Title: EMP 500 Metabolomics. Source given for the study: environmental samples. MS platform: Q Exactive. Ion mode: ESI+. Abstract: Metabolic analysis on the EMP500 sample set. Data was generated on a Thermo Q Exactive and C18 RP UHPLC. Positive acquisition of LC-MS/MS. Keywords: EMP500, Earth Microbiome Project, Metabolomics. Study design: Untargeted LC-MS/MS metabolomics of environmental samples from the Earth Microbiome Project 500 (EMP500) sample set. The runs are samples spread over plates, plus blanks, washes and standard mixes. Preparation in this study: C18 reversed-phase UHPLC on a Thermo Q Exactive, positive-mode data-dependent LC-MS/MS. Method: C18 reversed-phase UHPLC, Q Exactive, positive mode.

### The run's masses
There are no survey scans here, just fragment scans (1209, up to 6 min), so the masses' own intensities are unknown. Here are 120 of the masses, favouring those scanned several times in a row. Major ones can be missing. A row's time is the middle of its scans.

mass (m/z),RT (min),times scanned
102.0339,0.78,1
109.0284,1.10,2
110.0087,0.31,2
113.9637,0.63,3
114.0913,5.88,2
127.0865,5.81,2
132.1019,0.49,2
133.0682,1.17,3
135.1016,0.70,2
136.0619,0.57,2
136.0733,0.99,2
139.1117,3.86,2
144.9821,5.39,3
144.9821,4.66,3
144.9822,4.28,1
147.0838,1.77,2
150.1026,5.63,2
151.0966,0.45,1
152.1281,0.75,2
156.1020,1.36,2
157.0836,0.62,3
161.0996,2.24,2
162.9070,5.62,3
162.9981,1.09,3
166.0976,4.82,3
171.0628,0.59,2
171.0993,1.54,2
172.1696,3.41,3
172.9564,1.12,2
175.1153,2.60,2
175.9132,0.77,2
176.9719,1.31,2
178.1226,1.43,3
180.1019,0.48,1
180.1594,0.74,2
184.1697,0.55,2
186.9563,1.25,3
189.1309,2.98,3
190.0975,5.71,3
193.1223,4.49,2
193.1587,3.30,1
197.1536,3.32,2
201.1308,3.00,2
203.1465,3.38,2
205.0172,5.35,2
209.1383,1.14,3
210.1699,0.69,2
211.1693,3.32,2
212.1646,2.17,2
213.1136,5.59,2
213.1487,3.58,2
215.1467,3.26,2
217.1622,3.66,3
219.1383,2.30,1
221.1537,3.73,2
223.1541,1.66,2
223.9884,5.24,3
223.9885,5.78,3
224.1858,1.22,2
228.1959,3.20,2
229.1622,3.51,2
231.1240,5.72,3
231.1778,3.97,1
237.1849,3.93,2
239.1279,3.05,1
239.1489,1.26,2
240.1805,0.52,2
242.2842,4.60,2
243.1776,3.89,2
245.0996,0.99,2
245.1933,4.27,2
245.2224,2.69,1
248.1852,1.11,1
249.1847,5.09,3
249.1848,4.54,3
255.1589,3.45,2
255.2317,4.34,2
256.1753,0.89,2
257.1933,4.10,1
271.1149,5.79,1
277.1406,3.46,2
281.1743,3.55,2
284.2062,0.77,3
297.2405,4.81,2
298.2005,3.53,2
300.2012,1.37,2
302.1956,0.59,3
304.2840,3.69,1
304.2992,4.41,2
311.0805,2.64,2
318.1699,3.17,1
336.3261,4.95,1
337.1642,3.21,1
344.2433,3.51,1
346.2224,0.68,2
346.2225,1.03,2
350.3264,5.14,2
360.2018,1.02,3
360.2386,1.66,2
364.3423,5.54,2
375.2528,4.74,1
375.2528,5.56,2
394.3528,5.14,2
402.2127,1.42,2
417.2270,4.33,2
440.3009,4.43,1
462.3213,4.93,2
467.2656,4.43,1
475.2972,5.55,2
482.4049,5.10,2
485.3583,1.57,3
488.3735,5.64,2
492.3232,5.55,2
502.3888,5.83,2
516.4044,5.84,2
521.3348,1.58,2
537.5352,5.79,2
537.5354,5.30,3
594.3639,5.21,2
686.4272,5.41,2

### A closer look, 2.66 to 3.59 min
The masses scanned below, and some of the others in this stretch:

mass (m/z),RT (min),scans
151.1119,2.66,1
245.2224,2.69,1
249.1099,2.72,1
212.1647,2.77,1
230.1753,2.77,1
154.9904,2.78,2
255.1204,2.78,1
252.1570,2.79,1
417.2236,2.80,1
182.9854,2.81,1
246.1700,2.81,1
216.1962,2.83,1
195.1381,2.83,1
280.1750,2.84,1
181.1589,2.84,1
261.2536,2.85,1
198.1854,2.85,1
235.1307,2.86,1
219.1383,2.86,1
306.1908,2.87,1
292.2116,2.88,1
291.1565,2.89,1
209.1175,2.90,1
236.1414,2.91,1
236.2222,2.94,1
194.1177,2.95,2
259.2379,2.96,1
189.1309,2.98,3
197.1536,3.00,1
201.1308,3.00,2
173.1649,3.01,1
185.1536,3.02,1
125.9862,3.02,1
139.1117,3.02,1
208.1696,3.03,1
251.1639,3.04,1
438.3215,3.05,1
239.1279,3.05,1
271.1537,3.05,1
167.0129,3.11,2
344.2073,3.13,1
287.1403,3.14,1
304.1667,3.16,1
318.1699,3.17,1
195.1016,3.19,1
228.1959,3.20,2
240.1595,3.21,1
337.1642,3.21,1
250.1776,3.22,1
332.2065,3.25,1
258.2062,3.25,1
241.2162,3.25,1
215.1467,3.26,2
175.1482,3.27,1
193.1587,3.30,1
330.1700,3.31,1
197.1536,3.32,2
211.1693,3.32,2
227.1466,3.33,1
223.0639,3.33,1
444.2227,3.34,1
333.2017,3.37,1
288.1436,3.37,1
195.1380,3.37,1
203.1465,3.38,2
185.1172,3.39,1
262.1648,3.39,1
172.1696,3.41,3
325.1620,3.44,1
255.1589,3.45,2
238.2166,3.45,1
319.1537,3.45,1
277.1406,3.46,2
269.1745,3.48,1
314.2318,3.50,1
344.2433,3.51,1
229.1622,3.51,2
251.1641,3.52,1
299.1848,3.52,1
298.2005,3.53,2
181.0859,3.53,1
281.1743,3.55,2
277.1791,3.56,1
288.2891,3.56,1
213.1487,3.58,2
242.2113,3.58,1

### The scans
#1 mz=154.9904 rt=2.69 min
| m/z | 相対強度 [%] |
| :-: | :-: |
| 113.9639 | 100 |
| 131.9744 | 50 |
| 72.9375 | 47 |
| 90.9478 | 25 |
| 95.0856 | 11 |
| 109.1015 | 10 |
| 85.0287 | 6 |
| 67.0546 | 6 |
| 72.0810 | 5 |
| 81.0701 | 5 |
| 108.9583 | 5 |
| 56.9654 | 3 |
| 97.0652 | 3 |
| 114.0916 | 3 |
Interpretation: Likely inorganic or metal-containing ion.

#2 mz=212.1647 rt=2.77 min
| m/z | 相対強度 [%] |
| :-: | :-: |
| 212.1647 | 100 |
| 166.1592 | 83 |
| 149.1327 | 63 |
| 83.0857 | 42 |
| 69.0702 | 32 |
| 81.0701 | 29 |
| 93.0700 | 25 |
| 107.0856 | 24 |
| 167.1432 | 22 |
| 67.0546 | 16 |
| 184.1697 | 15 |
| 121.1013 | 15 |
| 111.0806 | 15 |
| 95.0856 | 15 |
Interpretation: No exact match. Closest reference: Dodecanedioic acid, O=C(O)CCCCCCCCCCC(=O)O ([M+H-H2O]+ 213.1485), shifted by -0.9840 (+HN -O). (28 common, 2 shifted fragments) Ion formula C12H22NO2+. Treat the relationship as a lead only.
Assigned peaks: 67.0546 C5H7+; 69.0702 C5H9+; 81.0701 C6H9+; 83.0857 C6H11+; 93.0700 C7H9+; 95.0856 C7H11+; 107.0856 C8H11+; 111.0806 C7H11O+; 121.1013 C9H13+; 149.1327 C11H17+; 166.1592 C11H20N+; 167.1432 C11H19O+; 212.1647 C12H22NO2+ (precursor)

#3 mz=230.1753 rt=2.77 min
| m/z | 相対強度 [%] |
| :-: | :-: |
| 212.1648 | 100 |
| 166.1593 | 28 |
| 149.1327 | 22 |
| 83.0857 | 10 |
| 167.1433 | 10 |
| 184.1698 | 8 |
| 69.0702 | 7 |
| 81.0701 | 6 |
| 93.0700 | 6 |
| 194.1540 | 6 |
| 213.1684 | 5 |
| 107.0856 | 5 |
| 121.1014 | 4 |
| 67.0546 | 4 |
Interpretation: C12H24NO3+; most likely C12H23NO3 as [M+H]+. No structure assigned.
Candidates for C12H23NO3 [M+H]+, with the chance of each: 21% 12-amino-12-oxododecanoic acid, NC(=O)CCCCCCCCCCC(=O)O (in silico); 79% other
Assigned peaks: 67.0546 C5H7+; 69.0702 C5H9+; 81.0701 C6H9+; 83.0857 C6H11+; 93.0700 C7H9+; 107.0856 C8H11+; 121.1014 C9H13+; 149.1327 C11H17+; 166.1593 C11H20N+; 167.1433 C11H19O+; 184.1698 C11H22NO+; 194.1540 C12H20NO+; 212.1648 C12H22NO2+

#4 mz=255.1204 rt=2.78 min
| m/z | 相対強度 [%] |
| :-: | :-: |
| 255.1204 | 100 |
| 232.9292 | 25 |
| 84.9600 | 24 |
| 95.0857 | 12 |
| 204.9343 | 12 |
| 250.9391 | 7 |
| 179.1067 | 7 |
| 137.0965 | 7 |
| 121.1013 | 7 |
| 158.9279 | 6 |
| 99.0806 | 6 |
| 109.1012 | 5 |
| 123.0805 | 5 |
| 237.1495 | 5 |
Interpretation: Best ion formula, uncertain: C11H20NaO5+. Another ion of the same compound would help confirm this.

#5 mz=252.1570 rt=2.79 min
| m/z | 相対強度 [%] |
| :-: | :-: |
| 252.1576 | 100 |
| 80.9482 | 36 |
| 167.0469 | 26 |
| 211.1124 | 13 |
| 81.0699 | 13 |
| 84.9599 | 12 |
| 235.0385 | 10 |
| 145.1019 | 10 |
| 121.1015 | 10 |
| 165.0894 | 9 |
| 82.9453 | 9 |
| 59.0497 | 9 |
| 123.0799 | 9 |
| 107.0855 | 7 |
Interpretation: Appears at about the same time as scan 3, and the two masses fit one molecule, C12H23NO3, as [M+H]+ there and [M+Na]+ here. The ion is then C12H23NNaO3+.

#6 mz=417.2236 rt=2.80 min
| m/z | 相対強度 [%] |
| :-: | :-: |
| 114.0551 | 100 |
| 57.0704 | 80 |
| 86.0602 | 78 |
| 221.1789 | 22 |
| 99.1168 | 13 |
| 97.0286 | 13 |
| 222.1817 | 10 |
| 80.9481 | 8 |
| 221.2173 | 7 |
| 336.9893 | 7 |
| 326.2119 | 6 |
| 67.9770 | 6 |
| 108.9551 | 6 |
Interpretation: Small ions: 114.0551 C5H8NO2+, 99.1168 C7H15+, 97.0286 C5H5O2+, 86.0602 C4H8NO+, 57.0704 C4H9+. Candidate ion formulas, none certain: C19H33N2O8+, score 0.30. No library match.

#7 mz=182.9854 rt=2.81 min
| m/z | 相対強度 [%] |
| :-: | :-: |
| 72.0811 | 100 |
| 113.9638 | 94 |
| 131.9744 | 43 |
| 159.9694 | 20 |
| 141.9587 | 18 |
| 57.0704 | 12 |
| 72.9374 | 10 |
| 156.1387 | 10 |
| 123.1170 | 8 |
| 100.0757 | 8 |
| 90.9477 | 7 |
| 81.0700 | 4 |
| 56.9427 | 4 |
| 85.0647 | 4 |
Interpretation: Reads as iron adduct ion (FeC5H7N2O2+).

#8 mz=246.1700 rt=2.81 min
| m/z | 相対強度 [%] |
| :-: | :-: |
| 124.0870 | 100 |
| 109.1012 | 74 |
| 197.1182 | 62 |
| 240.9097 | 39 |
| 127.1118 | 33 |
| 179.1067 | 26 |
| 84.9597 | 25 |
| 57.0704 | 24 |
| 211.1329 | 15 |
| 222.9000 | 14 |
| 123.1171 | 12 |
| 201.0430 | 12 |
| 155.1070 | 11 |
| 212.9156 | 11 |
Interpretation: The ion is C12H24NO4+.
Assigned peaks: 57.0704 C4H9+; 109.1012 C8H13+; 123.1171 C9H15+; 127.1118 C8H15O+; 155.1070 C9H15O2+; 179.1067 C11H15O2+; 197.1182 C11H17O3+; 211.1329 C12H19O3+

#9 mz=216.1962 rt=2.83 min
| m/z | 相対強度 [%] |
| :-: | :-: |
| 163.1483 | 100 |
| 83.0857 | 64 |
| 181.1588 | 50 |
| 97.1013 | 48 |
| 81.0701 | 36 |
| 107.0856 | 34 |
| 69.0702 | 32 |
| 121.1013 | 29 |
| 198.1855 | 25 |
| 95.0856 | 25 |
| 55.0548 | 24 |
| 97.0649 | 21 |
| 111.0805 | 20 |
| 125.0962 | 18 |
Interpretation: The ion is C12H26NO2+.
Assigned peaks: 55.0548 C4H7+; 69.0702 C5H9+; 81.0701 C6H9+; 83.0857 C6H11+; 95.0856 C7H11+; 97.0649 C6H9O+; 97.1013 C7H13+; 107.0856 C8H11+; 111.0805 C7H11O+; 121.1013 C9H13+; 163.1483 C12H19+; 181.1588 C12H21O+; 198.1855 C12H24NO+

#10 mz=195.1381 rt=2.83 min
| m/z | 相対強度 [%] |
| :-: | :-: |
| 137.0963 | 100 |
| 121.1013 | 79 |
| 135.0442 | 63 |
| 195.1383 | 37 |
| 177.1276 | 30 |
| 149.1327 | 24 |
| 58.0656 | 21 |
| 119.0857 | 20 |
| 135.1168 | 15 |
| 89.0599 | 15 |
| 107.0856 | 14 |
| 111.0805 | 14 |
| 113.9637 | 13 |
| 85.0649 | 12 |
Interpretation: The ion is C12H19O2+. Another ion of the same compound would help confirm this.
Assigned peaks: 85.0649 C5H9O+; 107.0856 C8H11+; 111.0805 C7H11O+; 119.0857 C9H11+; 121.1013 C9H13+; 135.1168 C10H15+; 137.0963 C9H13O+; 149.1327 C11H17+; 177.1276 C12H17O+; 195.1383 C12H19O2+ (precursor)

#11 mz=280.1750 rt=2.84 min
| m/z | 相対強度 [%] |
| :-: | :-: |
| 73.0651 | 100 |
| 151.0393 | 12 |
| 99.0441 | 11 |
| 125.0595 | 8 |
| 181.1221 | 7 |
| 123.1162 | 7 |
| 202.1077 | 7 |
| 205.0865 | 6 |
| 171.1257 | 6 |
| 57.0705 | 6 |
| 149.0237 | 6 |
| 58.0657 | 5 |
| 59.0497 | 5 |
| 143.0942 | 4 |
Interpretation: Best ion formula, uncertain: C12H26NO6+.
Assigned peaks: 57.0705 C4H9+; 58.0657 C3H8N+; 59.0497 C3H7O+; 73.0651 C4H9O+; 99.0441 C5H7O2+; 123.1162 C9H15+; 125.0595 C7H9O2+; 151.0393 C8H7O3+; 181.1221 C11H17O2+; 202.1077 C9H16NO4+

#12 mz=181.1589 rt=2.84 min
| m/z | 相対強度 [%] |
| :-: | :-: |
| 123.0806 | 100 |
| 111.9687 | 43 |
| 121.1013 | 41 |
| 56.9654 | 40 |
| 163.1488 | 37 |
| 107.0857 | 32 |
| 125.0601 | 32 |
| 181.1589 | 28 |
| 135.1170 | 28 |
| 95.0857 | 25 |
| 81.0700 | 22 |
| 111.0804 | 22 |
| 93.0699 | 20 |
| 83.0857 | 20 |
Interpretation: The ion is C12H21O+.
Assigned peaks: 81.0700 C6H9+; 83.0857 C6H11+; 93.0699 C7H9+; 95.0857 C7H11+; 107.0857 C8H11+; 111.0804 C7H11O+; 121.1013 C9H13+; 123.0806 C8H11O+; 135.1170 C10H15+; 163.1488 C12H19+; 181.1589 C12H21O+ (precursor)

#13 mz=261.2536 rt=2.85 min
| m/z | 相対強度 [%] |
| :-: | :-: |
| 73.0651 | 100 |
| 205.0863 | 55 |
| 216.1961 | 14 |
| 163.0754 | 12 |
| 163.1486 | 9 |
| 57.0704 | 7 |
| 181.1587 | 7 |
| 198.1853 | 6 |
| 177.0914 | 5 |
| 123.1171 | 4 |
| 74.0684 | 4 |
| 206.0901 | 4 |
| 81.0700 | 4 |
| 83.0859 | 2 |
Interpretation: Best ion formula, uncertain: C14H33N2O2+. Another ion of the same compound would help confirm this.
Assigned peaks: 57.0704 C4H9+; 73.0651 C4H9O+; 123.1171 C9H15+; 198.1853 C12H24NO+; 216.1961 C12H26NO2+

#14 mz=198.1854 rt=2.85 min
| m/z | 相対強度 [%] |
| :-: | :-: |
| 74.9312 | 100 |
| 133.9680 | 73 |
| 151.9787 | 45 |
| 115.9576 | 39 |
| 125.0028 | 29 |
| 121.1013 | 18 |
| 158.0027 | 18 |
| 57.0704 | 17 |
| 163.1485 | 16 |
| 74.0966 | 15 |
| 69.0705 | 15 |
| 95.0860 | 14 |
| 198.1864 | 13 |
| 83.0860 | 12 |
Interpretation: The ion is C12H24NO+. Much of the strong signal is not assigned to this ion.

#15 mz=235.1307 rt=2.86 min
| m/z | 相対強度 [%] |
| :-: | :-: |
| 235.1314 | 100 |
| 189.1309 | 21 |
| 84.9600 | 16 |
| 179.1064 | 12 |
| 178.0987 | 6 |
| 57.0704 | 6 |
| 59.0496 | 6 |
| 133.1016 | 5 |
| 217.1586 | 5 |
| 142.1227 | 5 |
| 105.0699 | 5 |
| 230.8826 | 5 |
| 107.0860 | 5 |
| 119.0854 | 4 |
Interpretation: Best ion formula, uncertain: C12H20NaO3+. The call may need more than this one scan.

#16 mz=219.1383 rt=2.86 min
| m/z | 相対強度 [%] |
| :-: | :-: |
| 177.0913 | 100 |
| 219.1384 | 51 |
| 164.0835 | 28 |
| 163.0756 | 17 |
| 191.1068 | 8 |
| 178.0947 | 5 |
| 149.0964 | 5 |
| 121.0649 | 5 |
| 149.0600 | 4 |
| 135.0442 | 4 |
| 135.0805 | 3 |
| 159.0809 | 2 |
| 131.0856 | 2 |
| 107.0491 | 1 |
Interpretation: The ion is C14H19O2+.
Candidates for C14H18O2 [M+H]+, with the chance of each: 6% 2,2,7,7-tetramethyl-3,6-dihydrofuro[3,2-g][1]benzofuran, CC1(C)Cc2ccc3c(c2O1)OC(C)(C)C3; 5% 3,8-dimethyl-2,3,4,7,8,9-hexahydropyrano[2,3-g]chromene, CC1COc2cc3c(cc2C1)OCC(C)C3; 4% 2,2-dimethyl-7-(2-methylprop-2-enoxy)-3H-1-benzofuran, C=C(C)COc1cccc2c1OC(C)(C)C2; 85% other
Assigned peaks: 121.0649 C8H9O+; 135.0442 C8H7O2+; 149.0600 C9H9O2+; 149.0964 C10H13O+; 163.0756 C10H11O2+; 164.0835 C10H12O2+•; 177.0913 C11H13O2+; 191.1068 C12H15O2+; 219.1384 C14H19O2+ (precursor)

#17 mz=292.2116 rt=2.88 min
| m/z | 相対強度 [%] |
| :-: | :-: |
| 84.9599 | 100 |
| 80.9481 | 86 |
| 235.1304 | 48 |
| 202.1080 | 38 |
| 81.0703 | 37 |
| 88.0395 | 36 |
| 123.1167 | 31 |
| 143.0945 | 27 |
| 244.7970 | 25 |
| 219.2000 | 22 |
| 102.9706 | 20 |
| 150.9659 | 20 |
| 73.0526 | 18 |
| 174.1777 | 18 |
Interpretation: Small ions: 88.0395 C3H6NO2+, 81.0703 C6H9+. No confident formula. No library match.

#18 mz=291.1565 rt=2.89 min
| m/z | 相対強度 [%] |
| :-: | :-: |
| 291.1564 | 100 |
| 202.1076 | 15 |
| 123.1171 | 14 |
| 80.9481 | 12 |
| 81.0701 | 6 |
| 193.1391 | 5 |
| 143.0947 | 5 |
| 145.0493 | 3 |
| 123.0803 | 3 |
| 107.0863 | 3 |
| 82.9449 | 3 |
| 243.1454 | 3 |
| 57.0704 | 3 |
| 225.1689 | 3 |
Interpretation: Small ions: 123.1171 C9H15+, 107.0863 C8H11+, 81.0701 C6H9+, 57.0704 C4H9+. No confident formula. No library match.

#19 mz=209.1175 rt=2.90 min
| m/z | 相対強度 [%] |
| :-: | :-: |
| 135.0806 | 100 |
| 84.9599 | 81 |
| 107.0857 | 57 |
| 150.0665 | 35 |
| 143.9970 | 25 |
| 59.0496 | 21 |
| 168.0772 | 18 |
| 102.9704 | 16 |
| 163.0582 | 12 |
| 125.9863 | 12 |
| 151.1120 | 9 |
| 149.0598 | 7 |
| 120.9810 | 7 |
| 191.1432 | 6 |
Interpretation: The ion is C12H17O3+.

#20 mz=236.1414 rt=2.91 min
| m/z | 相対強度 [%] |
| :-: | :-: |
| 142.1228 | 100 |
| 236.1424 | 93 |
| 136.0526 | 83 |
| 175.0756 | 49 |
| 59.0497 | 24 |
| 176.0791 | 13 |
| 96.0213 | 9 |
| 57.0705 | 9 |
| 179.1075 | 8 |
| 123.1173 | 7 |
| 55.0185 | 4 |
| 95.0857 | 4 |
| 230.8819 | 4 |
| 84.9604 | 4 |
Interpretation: Best ion formula, uncertain: C11H23ClNO2+. A better scan would help confirm this.
Candidates for C11H22ClNO2 [M+H]+, with the chance of each: 12% CC1(C)CC(O)CC(C)(C)N1OCCCl (in silico); 88% other
Assigned peaks: 55.0185 C3H3O+; 57.0705 C4H9+; 59.0497 C3H7O+; 95.0857 C7H11+; 96.0213 C2H7ClNO+; 123.1173 C9H15+; 136.0526 C5H11ClNO+; 142.1228 C8H16NO+; 236.1424 C11H23ClNO2+ (precursor)

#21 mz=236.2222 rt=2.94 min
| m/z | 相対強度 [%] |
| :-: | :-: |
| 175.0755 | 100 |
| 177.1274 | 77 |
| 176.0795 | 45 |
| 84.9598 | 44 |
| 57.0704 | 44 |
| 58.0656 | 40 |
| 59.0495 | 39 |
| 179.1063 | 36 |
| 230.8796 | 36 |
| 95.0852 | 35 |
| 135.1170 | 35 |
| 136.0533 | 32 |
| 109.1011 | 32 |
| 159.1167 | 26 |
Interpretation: No confident formula. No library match.

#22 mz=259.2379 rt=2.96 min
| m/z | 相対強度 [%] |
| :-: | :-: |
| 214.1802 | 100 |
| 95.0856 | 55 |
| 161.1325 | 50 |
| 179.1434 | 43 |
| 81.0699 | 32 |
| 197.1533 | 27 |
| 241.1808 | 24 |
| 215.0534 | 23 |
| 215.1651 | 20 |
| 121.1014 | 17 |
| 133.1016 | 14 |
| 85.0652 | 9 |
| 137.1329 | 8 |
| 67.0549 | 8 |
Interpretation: Precursor loses C2H7N to 214.1802. Small ions: 95.0856 C7H11+, 85.0652 C5H9O+, 81.0699 C6H9+. No confident formula. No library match.

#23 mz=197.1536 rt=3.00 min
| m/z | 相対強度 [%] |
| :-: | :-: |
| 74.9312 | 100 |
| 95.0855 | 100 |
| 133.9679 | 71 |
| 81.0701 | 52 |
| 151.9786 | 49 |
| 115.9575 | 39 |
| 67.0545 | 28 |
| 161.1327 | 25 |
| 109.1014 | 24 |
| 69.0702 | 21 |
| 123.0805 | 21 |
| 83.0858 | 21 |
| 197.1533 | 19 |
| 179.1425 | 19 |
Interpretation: The ion is C12H21O2+.
Assigned peaks: 67.0545 C5H7+; 69.0702 C5H9+; 81.0701 C6H9+; 83.0858 C6H11+; 95.0855 C7H11+; 109.1014 C8H13+; 123.0805 C8H11O+; 161.1327 C12H17+; 179.1425 C12H19O+; 197.1533 C12H21O2+ (precursor)

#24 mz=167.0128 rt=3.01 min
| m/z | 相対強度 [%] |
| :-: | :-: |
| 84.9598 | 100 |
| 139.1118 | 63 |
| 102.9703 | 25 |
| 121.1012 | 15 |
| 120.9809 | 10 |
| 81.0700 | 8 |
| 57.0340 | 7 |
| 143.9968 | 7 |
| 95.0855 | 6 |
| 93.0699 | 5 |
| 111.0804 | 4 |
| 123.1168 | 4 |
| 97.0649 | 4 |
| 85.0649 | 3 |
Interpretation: Likely inorganic or metal-containing ion. A better scan would help confirm this.

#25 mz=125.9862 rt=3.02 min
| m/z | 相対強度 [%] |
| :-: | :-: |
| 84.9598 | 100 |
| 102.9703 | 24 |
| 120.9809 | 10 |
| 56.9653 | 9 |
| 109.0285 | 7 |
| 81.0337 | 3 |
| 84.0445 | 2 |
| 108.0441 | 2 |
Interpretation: Reads as calcium adduct ion (CaC3H4NO2+).

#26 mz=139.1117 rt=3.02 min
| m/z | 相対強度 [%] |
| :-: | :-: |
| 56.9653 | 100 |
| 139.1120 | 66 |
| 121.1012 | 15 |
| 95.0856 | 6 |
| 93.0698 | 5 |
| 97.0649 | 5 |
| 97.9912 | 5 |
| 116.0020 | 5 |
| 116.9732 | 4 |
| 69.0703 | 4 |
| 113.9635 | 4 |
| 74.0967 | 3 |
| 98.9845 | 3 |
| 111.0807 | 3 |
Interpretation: The ion is C9H15O+. A better scan would help confirm this. Much of the strong signal is not assigned to this ion.

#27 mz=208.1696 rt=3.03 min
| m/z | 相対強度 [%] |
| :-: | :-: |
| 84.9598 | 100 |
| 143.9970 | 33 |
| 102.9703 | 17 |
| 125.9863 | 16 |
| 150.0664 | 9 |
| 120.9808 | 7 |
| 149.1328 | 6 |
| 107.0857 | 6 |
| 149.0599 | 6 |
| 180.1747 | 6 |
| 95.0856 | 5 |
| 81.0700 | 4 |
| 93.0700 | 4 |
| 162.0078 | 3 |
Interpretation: The ion is C13H22NO+. Another ion of the same compound would help confirm this. Much of the strong signal is not assigned to this ion.

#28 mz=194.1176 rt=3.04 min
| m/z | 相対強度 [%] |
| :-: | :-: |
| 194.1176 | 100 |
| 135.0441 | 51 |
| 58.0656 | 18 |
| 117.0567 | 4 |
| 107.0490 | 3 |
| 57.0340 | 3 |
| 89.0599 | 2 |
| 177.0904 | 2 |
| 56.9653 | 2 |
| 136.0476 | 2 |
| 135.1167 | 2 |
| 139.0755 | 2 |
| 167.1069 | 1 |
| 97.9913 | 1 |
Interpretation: [M]+ of C11H16NO2; best candidate, uncertain: (4-carboxyphenyl)methyl-trimethylazanium, C[N+](C)(C)Cc1ccc(C(=O)O)cc1.
Candidates for C11H16NO2 [M]+, with the chance of each: 55% (4-carboxyphenyl)methyl-trimethylazanium, C[N+](C)(C)Cc1ccc(C(=O)O)cc1; 6% (3-carboxyphenyl)methyl-trimethylazanium, C[N+](C)(C)Cc1cccc(C(=O)O)c1; 39% other
Assigned peaks: 57.0340 C3H5O+; 58.0656 C3H8N+; 107.0490 C7H7O+; 135.0441 C8H7O2+; 177.0904 C11H13O2+; 194.1176 C11H16NO2+ (precursor)

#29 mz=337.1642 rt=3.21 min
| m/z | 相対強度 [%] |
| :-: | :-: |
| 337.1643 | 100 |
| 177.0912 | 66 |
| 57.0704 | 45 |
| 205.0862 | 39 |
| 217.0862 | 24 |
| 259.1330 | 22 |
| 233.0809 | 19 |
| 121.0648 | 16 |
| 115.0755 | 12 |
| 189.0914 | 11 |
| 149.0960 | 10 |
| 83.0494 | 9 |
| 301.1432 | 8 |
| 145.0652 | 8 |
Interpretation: C18H25O6+; most likely C18H24O6 as [M+H]+. No structure assigned.
Assigned peaks: 57.0704 C4H9+; 83.0494 C5H7O+; 115.0755 C6H11O2+; 121.0648 C8H9O+; 145.0652 C10H9O+; 149.0960 C10H13O+; 177.0912 C11H13O2+; 189.0914 C12H13O2+; 205.0862 C12H13O3+; 217.0862 C13H13O3+; 233.0809 C13H13O4+; 259.1330 C16H19O3+; 301.1432 C18H21O4+; 337.1643 C18H25O6+ (precursor)

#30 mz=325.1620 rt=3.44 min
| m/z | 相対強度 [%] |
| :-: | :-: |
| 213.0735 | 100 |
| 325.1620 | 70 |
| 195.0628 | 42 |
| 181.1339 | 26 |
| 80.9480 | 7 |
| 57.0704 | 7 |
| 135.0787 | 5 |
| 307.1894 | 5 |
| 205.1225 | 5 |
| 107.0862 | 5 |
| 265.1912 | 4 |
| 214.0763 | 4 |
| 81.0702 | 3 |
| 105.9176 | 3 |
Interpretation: C15H26NaO6+; most likely C15H26O6 as [M+Na]+. No structure assigned.
Assigned peaks: 57.0704 C4H9+; 107.0862 C8H11+; 135.0787 C7H12NaO+; 195.0628 C8H12NaO4+; 205.1225 C13H17O2+; 213.0735 C8H14NaO5+; 325.1620 C15H26NaO6+ (precursor)

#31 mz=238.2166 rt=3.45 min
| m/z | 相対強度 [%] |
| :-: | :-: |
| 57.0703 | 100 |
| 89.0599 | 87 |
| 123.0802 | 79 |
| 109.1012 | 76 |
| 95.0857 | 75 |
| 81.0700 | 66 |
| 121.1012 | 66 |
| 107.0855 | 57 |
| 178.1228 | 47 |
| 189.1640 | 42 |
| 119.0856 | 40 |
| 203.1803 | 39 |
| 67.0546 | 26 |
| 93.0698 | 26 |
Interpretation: C15H28NO+; most likely C15H24O as [M+NH4]+. No structure assigned.
Assigned peaks: 57.0703 C4H9+; 67.0546 C5H7+; 81.0700 C6H9+; 93.0698 C7H9+; 95.0857 C7H11+; 107.0855 C8H11+; 109.1012 C8H13+; 119.0856 C9H11+; 121.1012 C9H13+; 123.0802 C8H11O+; 189.1640 C14H21+; 203.1803 C15H23+

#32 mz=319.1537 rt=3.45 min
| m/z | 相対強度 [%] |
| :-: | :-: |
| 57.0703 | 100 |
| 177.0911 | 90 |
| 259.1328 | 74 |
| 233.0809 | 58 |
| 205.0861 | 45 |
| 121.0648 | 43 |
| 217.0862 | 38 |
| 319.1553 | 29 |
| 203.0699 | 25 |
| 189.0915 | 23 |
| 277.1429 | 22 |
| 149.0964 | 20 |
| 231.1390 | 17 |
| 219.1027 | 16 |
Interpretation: C18H23O5+; most likely C18H22O5 as [M+H]+. No structure assigned.
Assigned peaks: 57.0703 C4H9+; 121.0648 C8H9O+; 149.0964 C10H13O+; 177.0911 C11H13O2+; 189.0915 C12H13O2+; 203.0699 C12H11O3+; 205.0861 C12H13O3+; 217.0862 C13H13O3+; 219.1027 C13H15O3+; 231.1390 C15H19O2+; 233.0809 C13H13O4+; 259.1328 C16H19O3+; 277.1429 C16H21O4+; 319.1553 C18H23O5+ (precursor)

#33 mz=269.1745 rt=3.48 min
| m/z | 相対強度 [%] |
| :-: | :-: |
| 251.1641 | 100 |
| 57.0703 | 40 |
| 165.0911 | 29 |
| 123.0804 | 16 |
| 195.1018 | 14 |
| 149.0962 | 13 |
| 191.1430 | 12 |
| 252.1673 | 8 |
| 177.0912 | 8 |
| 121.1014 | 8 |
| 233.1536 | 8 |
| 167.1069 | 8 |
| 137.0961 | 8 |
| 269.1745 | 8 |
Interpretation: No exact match. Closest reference: 2-((1S)-1-Hydroxypentyl)-4-methoxy-2,3-dihydropyran-6-one, CCCCC(O)C1CC(OC)=CC(=O)O1 ([M+H]+ 215.1278), shifted by +54.0470 (+C4H6). (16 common, 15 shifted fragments) Formula C15H24O4, [M+H]+. Treat the relationship as a lead only.
Assigned peaks: 57.0703 C4H9+; 121.1014 C9H13+; 123.0804 C8H11O+; 137.0961 C9H13O+; 149.0962 C10H13O+; 165.0911 C10H13O2+; 167.1069 C10H15O2+; 191.1430 C13H19O+; 195.1018 C11H15O3+; 233.1536 C15H21O2+; 251.1641 C15H23O3+; 269.1745 C15H25O4+ (precursor)

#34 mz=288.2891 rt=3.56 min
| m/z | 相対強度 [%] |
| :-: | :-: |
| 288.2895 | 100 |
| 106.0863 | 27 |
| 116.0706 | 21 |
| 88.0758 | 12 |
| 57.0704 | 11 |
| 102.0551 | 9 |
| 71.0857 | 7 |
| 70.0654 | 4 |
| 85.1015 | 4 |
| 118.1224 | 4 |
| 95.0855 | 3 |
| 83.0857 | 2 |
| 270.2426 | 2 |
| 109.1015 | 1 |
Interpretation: The ion is C17H38NO2+. Class: Fatty Acyls.
Assigned peaks: 57.0704 C4H9+; 71.0857 C5H11+; 83.0857 C6H11+; 85.1015 C6H13+; 95.0855 C7H11+; 288.2895 C17H38NO2+ (precursor)

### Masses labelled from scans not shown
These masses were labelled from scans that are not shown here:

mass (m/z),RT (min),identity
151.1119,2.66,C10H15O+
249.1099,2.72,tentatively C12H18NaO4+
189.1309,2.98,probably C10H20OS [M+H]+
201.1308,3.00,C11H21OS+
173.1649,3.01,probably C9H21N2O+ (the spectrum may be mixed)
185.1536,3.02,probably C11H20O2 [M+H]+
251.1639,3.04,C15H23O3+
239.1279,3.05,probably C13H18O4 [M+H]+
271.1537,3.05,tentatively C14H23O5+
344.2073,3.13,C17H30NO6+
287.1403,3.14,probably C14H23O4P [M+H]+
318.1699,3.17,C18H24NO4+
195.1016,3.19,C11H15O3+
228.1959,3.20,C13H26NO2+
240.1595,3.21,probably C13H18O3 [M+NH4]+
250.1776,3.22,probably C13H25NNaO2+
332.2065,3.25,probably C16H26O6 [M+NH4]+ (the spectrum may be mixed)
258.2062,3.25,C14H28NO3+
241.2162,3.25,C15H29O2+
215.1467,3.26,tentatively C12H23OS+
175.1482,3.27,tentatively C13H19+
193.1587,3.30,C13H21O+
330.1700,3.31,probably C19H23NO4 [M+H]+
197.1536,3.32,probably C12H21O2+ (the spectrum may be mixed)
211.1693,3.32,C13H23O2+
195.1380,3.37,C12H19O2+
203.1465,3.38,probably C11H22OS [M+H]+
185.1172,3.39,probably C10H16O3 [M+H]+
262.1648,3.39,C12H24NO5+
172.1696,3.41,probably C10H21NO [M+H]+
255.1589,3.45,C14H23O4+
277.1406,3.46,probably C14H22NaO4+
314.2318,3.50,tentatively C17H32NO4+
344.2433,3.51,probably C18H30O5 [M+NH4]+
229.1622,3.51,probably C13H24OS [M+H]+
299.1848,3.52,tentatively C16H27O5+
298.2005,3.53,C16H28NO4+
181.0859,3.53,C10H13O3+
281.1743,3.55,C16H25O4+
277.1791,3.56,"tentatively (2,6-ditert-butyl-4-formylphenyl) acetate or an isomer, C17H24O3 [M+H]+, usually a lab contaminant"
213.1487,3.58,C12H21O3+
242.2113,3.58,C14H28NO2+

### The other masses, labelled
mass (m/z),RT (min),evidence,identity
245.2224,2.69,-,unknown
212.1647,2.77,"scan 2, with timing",probably [M+H-H2O]+ of the molecule that gives 230.1753 (C12H23NO3)
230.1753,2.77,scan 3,probably C12H23NO3 [M+H]+
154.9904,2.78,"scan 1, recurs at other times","probably an inorganic or metal-containing ion (perhaps background, or a peak's tail)"
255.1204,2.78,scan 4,tentatively C11H20NaO5+
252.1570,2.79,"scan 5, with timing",probably [M+Na]+ of the molecule that gives 230.1753 (C12H23NO3)
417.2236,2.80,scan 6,unknown
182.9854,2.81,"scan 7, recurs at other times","probably an iron adduct ion (perhaps background, or a peak's tail)"
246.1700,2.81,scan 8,C12H24NO4+
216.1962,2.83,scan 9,C12H26NO2+
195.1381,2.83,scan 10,probably C12H19O2+
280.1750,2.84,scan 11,tentatively C12H26NO6+
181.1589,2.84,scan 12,C12H21O+
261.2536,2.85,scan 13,tentatively C14H33N2O2+
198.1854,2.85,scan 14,probably C12H24NO+ (the spectrum may be mixed)
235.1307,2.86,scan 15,tentatively C12H20NaO3+
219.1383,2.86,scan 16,C14H19O2+
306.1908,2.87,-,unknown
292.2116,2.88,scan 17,unknown
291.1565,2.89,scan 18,unknown
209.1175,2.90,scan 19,probably C12H17O3+
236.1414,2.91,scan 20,tentatively C11H23ClNO2+
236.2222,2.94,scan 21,unknown
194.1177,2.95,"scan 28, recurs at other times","tentatively (4-carboxyphenyl)methyl-trimethylazanium, C11H16NO2 [M]+, usually a lab contaminant (perhaps background, or a peak's tail)"
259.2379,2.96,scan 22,unknown
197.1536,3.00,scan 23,C12H21O2+
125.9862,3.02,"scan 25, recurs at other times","probably a calcium adduct ion (perhaps background, or a peak's tail)"
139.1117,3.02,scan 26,probably C9H15O+ (the spectrum may be mixed)
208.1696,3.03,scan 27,probably C13H22NO+ (the spectrum may be mixed)
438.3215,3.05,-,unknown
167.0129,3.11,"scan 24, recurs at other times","probably an inorganic or metal-containing ion (perhaps background, or a peak's tail)"
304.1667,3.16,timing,probably [M+NH4]+ of the molecule that gives 287.1403 (C14H23O4P)
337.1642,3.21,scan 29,probably C18H24O6 [M+H]+
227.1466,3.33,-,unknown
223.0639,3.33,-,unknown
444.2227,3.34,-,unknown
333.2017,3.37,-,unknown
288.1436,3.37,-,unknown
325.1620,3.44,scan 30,probably C15H26O6 [M+Na]+
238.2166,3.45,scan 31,probably C15H24O [M+NH4]+
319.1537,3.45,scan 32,probably C18H22O5 [M+H]+
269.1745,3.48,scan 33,probably C15H24O4 [M+H]+
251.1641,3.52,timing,probably [M+H-H2O]+ of the molecule that gives 269.1745 (C15H24O4)
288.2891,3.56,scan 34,C17H38NO2+

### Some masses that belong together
- At 2.77 min, 3 masses probably come from one molecule, C12H23NO3: 230.1753 [M+H]+, 252.1570 [M+Na]+ and 212.1647 [M+H-H2O]+.
- At 3.14 min, 2 masses probably come from one molecule, C14H23O4P: 287.1403 [M+H]+ and 304.1667 [M+NH4]+.
- At 3.48 min, 2 masses probably come from one molecule, C15H24O4: 269.1745 [M+H]+ and 251.1641 [M+H-H2O]+.